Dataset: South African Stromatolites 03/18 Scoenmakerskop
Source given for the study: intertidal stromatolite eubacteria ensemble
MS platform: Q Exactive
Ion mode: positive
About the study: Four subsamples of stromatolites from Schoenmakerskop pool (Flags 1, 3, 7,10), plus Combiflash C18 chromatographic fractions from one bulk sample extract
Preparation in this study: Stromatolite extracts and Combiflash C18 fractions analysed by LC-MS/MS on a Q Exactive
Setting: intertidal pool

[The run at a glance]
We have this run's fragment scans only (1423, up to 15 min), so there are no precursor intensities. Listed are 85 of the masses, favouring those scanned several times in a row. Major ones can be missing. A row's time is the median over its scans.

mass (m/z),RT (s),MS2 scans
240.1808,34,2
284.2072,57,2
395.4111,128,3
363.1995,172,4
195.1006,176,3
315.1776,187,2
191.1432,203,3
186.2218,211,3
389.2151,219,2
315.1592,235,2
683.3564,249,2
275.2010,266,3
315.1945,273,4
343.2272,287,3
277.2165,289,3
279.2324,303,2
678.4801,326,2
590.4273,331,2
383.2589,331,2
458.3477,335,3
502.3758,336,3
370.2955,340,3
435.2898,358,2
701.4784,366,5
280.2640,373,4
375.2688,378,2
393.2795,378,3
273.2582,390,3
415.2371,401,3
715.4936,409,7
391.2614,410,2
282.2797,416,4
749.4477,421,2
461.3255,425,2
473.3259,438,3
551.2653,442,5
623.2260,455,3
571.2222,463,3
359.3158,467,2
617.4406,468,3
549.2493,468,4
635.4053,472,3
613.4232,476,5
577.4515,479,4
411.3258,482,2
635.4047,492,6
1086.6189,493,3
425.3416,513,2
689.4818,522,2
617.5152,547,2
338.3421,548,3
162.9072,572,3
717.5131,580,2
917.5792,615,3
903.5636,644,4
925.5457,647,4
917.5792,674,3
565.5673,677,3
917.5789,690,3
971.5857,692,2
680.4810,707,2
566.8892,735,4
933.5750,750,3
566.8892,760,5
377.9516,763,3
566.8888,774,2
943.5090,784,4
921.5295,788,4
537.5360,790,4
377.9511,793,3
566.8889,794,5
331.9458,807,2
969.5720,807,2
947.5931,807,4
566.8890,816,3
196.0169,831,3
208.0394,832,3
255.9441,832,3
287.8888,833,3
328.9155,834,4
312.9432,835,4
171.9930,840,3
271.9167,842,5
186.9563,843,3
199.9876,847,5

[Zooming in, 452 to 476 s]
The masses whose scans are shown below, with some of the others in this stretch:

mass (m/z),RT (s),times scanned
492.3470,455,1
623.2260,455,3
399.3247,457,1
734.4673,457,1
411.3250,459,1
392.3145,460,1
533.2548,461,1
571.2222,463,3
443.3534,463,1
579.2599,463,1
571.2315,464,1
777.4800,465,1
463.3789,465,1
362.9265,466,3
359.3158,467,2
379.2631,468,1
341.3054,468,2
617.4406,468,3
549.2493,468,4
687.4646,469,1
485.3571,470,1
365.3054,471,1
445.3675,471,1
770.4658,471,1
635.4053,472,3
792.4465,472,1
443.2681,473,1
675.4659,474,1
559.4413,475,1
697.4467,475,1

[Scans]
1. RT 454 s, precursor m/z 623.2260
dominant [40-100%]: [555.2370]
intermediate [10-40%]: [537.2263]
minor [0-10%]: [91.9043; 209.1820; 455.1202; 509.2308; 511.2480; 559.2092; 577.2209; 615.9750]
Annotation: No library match. Tentative formulas, best first: C30H40O12P+, score 0.86; C23H40N2NaO16+, score 0.14. If right, neutral C30H39O12P, [M+H]+. Precursor loses C3H2O3 to 537.2263.

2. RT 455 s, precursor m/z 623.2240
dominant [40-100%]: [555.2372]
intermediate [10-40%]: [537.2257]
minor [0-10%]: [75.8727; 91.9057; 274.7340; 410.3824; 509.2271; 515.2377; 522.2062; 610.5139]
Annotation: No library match. Tentative formulas, best first: C28H41NaO12P+, score 0.23.

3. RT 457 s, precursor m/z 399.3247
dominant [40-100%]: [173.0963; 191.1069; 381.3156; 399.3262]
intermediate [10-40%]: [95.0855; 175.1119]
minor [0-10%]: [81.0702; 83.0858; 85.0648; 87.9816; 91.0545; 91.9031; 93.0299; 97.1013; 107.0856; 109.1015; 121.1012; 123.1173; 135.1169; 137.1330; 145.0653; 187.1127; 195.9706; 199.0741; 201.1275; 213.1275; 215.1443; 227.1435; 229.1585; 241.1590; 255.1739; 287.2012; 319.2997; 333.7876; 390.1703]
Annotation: Ion C27H43O2+, likely [M+H]+ of C27H42O2; structure open. (p = 0.89). Likely class: Steroids and steroid derivatives.
Peaks: 81.0702 C6H9+; 83.0858 C6H11+; 95.0855 C7H11+; 97.1013 C7H13+; 109.1015 C8H13+; 173.0963 C12H13O+; 175.1119 C12H15O+; 191.1069 C12H15O2+; 201.1275 C14H17O+ loss of C13H26O; 213.1275 C15H17O+ loss of C12H26O; 215.1443 C15H19O+ loss of C12H24O; 227.1435 C16H19O+ loss of C11H24O; 241.1590 C17H21O+ loss of C10H22O; 287.2012 C19H27O2+ loss of C8H16; 319.2997 C22H39O+ loss of C5H4O; 381.3156 C27H41O+ loss of H2O; 399.3262 precursor
Chance of each structure for C27H42O2 [M+H]+: 0.44 CC(C)CCCC(C)C1CCC2C3=C(CCC21C)C1(C)CCC(O)CC1=CC3=O; 0.06 CC1=C(C=CC2=CCCC3(C)C2CCC3C(C)CCCC(C)C)CC(O)CC1=O; 0.50 other

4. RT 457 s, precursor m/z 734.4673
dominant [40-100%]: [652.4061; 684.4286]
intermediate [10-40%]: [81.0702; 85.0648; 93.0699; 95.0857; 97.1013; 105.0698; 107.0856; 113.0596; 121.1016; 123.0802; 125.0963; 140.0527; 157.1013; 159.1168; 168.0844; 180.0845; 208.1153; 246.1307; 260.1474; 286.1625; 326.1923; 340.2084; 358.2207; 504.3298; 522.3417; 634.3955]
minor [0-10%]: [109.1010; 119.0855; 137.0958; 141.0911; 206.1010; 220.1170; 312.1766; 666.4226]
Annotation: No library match. Formula: undetermined. Small ions: 159.1168 C12H15+, 157.1013 C12H13+, 141.0911 C8H13O2+, 125.0963 C8H13O+, 121.1016 C9H13+, 119.0855 C9H11+, 113.0596 C6H9O2+, 109.1010 C8H13+, 107.0856 C8H11+, 105.0698 C8H9+, 97.1013 C7H13+, 95.0857 C7H11+, 93.0699 C7H9+, 85.0648 C5H9O+, 81.0702 C6H9+.

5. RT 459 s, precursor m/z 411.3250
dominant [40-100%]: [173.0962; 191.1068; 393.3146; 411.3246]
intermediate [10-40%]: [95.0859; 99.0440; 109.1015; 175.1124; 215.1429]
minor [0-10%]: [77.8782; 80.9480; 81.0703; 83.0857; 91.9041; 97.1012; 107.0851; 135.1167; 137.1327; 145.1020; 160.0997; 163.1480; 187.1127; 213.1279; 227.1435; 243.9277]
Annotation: Composition C28H43O2+; not identified further. (p = 1.00).
Peaks: 81.0703 C6H9+; 83.0857 C6H11+; 95.0859 C7H11+; 97.1012 C7H13+; 99.0440 C5H7O2+; 107.0851 C8H11+; 109.1015 C8H13+; 135.1167 C10H15+; 137.1327 C10H17+; 145.1020 C11H13+; 163.1480 C12H19+; 173.0962 C12H13O+; 175.1124 C12H15O+; 187.1127 C13H15O+; 191.1068 C12H15O2+; 213.1279 C15H17O+ loss of C13H26O; 215.1429 C15H19O+ loss of C13H24O; 227.1435 C16H19O+ loss of C12H24O; 393.3146 C28H41O+ loss of H2O; 411.3246 precursor
Chance of each structure: 0.10 C=C(CCC(C)C1CCC2C3=C(CCC21C)C1(C)CCC(O)CC1=CC3=O)C(C)C as [M+H]+ (in silico); 0.04 Ergosterol peroxide, CC(C)C(C)C=CC(C)C1CCC2C1(C)CCC1C23C=CC2(CC(O)CCC12C)OO3 as [M+H-H2O]+; 0.86 other

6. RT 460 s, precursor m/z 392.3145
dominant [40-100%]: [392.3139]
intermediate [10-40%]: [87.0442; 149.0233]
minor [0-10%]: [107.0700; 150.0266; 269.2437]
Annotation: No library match. Formula: undetermined. Small ions: 107.0700 C4H11O3+, 87.0442 C4H7O2+.

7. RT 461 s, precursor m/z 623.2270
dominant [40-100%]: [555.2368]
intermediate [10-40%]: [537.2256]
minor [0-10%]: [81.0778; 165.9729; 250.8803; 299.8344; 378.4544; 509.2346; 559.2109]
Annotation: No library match. Tentative formulas, best first: C35H36NaO9+, score 0.24; C23H40N2NaO16+, score 0.22. Precursor loses C3H2O3 to 537.2256.

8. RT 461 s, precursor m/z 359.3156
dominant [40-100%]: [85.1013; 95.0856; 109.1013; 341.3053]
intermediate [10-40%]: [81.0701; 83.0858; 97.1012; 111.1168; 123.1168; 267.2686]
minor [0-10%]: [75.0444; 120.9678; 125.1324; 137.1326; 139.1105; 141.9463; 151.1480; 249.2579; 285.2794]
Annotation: Level 3: C21H42O4 | [M+H]+ | MG 18:0 or isomer.
Peaks: 75.0444 C3H7O2+; 81.0701 C6H9+; 83.0858 C6H11+; 85.1013 C6H13+; 95.0856 C7H11+; 97.1012 C7H13+; 109.1013 C8H13+; 111.1168 C8H15+; 123.1168 C9H15+; 125.1324 C9H17+; 137.1326 C10H17+; 151.1480 C11H19+; 249.2579 C18H33+; 267.2686 C18H35O+ loss of C3H8O3; 285.2794 C18H37O2+ loss of C3H6O2; 341.3053 C21H41O3+ loss of H2O

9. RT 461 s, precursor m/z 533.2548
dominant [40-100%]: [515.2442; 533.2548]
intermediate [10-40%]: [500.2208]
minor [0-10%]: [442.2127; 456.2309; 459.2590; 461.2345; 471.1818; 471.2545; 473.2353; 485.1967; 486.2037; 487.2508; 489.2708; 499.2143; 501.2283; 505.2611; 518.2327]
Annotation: Ion C33H33N4O3+, likely [M+H]+ of C33H32N4O3; structure open. (p = 0.81). Likely class: Tetrapyrroles and derivatives.
Peaks: 471.2545 C32H31N4+ loss of CH2O3; 487.2508 C32H31N4O+ loss of CH2O2; 500.2208 C32H28N4O2+•; 505.2611 C32H33N4O2+ loss of CO; 515.2442 C33H31N4O2+ loss of H2O; 533.2548 precursor

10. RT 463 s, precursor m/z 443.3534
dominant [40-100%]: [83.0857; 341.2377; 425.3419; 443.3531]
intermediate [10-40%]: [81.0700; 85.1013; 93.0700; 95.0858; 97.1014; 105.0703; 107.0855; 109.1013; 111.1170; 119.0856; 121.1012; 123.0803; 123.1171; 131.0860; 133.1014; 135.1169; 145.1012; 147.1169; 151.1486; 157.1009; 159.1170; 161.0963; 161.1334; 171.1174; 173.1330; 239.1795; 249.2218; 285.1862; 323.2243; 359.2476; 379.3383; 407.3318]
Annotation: Composition C29H47O3+; not identified further. (p = 0.99). Likely class: Steroids and steroid derivatives.
Peaks: 81.0700 C6H9+; 83.0857 C6H11+; 85.1013 C6H13+; 93.0700 C7H9+; 95.0858 C7H11+; 97.1014 C7H13+; 105.0703 C8H9+; 107.0855 C8H11+; 109.1013 C8H13+; 111.1170 C8H15+; 119.0856 C9H11+; 121.1012 C9H13+; 123.0803 C8H11O+; 123.1171 C9H15+; 131.0860 C10H11+; 133.1014 C10H13+; 135.1169 C10H15+; 145.1012 C11H13+; 147.1169 C11H15+; 151.1486 C11H19+; 157.1009 C12H13+; 159.1170 C12H15+; 161.0963 C11H13O+; 161.1334 C12H17+; 171.1174 C13H15+; 173.1330 C13H17+; 239.1795 C18H23+; 249.2218 C17H29O+ loss of C12H18O2; 285.1862 C19H25O2+ loss of C10H22O; 407.3318 C29H43O+ loss of 2 H2O; 425.3419 C29H45O2+ loss of H2O; 443.3531 precursor

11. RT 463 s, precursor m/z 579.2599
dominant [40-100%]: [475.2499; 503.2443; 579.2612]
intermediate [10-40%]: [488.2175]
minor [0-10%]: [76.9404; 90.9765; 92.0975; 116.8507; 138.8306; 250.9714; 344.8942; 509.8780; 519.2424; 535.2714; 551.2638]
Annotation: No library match. Formula: undetermined. Precursor loses CO to 551.2638, CO2 to 535.2714.

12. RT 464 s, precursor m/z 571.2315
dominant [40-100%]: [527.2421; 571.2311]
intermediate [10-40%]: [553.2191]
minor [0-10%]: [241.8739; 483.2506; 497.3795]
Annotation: Ion C33H32N4NaO4+, likely [M+Na]+ of C33H32N4O4; structure open. (p = 0.85). Likely class: Tetrapyrroles and derivatives. Another ion of the same compound would help confirm this.
Peaks: 527.2421 C32H32N4NaO2+ loss of CO2; 571.2311 precursor

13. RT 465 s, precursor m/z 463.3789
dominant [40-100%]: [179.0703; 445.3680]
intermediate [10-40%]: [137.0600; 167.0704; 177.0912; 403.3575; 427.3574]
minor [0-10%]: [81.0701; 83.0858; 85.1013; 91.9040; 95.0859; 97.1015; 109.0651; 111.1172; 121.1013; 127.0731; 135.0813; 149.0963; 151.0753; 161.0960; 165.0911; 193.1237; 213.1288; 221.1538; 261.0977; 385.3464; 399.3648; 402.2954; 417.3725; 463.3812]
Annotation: Best ion formula, uncertain: C29H51O4+. This scan alone may not settle the call. (p = 0.73).
Peaks: 81.0701 C6H9+; 83.0858 C6H11+; 85.1013 C6H13+; 95.0859 C7H11+; 97.1015 C7H13+; 121.1013 C9H13+; 137.0600 C8H9O2+; 149.0963 C10H13O+; 151.0753 C9H11O2+; 161.0960 C11H13O+; 167.0704 C9H11O3+; 177.0912 C11H13O2+; 179.0703 C10H11O3+; 403.3575 C27H47O2+ loss of C2H4O2; 417.3725 C28H49O2+ loss of CH2O2; 427.3574 C29H47O2+ loss of 2 H2O; 445.3680 C29H49O3+ loss of H2O; 463.3812 precursor

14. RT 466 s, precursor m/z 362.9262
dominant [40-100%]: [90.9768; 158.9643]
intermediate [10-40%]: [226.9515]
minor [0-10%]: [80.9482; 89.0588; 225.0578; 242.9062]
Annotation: Likely salt cluster ion. (p = 0.94)

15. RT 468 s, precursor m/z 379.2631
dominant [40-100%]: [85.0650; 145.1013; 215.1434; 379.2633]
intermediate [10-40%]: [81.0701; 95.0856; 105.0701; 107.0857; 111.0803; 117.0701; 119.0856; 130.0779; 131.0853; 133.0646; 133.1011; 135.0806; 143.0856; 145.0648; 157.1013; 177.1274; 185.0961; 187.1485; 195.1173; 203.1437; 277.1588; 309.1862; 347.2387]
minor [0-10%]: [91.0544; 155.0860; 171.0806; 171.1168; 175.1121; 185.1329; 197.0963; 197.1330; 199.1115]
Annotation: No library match. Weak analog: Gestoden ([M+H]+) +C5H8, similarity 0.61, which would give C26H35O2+. Tentative formulas, best first: C26H35O2+, score 0.86. If C26H35O2+: fragment formulas: 347.2387 C25H31O+, 309.1862 C21H25O2+, 277.1588 C20H21O+, 215.1434 C15H19O+, 203.1437 C14H19O+, 199.1115 C14H15O+, 197.1330 C15H17+, 197.0963 C14H13O+, 195.1173 C15H15+, 187.1485 C14H19+, 185.1329 C14H17+, 185.0961 C13H13O+, 177.1274 C12H17O+, 175.1121 C12H15O+, 171.1168 C13H15+, 171.0806 C12H11O+, 157.1013 C12H13+, 155.0860 C12H11+, 145.1013 C11H13+, 145.0648 C10H9O+, 143.0856 C11H11+, 135.0806 C9H11O+, 133.1011 C10H13+, 133.0646 C9H9O+, 131.0853 C10H11+, 119.0856 C9H11+, 117.0701 C9H9+, 111.0803 C7H11O+, 107.0857 C8H11+, 105.0701 C8H9+, 95.0856 C7H11+, 91.0544 C7H7+, 85.0650 C5H9O+, 81.0701 C6H9+.

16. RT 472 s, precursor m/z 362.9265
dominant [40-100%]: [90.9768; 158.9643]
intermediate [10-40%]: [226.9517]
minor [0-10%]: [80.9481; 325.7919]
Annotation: Likely salt cluster ion. (p = 0.94)

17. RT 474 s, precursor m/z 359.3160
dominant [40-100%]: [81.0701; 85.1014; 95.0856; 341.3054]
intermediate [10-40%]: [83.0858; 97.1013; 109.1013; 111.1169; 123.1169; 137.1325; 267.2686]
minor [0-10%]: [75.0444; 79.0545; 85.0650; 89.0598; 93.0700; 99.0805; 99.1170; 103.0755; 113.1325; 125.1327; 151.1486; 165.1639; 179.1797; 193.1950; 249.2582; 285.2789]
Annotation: Level 3: C21H42O4 | [M+H]+ | MG 18:0 or isomer.
Peaks: 75.0444 C3H7O2+; 81.0701 C6H9+; 83.0858 C6H11+; 85.0650 C5H9O+; 85.1014 C6H13+; 95.0856 C7H11+; 97.1013 C7H13+; 99.0805 C6H11O+; 99.1170 C7H15+; 103.0755 C5H11O2+; 109.1013 C8H13+; 111.1169 C8H15+; 123.1169 C9H15+; 125.1327 C9H17+; 137.1325 C10H17+; 151.1486 C11H19+; 165.1639 C12H21+; 179.1797 C13H23+; 249.2582 C18H33+; 267.2686 C18H35O+ loss of C3H8O3; 285.2789 C18H37O2+ loss of C3H6O2; 341.3054 C21H41O3+ loss of H2O

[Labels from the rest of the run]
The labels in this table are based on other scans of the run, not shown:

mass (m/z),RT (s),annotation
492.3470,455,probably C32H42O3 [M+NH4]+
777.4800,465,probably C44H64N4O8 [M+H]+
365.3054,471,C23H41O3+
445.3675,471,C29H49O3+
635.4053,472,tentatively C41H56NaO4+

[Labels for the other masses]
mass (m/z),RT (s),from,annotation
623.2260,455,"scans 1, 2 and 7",no label
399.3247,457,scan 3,probably C27H42O2 [M+H]+
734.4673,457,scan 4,no label
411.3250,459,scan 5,C28H43O2+
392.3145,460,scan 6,no label
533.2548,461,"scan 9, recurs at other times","probably C33H32N4O3 [M+H]+ (perhaps background, or a peak's tail)"
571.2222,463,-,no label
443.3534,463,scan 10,C29H47O3+
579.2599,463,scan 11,no label
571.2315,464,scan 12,probably C33H32N4O4 [M+Na]+
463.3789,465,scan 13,tentatively C29H51O4+
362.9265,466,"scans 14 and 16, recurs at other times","probably a salt cluster ion (perhaps background, or a peak's tail)"
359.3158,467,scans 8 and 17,"tentatively MG 18:0 or an isomer, C21H42O4 [M+H]+"
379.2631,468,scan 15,no label
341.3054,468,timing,probably [M+H-H2O]+ of the molecule that gives 359.3158 (tentatively MG 18:0 or an isomer)
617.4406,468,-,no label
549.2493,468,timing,probably [M+H]+ of the molecule that gives 571.2315 (C33H32N4O4)
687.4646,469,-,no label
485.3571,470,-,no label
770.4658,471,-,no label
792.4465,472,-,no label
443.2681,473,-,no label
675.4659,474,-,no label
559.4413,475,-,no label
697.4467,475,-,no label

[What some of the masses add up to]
- At 464 s, 2 masses probably come from one molecule, C33H32N4O4: 571.2315 [M+Na]+ and 549.2493 [M+H]+.
- At 467 s, 2 masses probably come from one molecule, tentatively MG 18:0 or an isomer (C21H42O4): 359.3158 [M+H]+ and 341.3054 [M+H-H2O]+.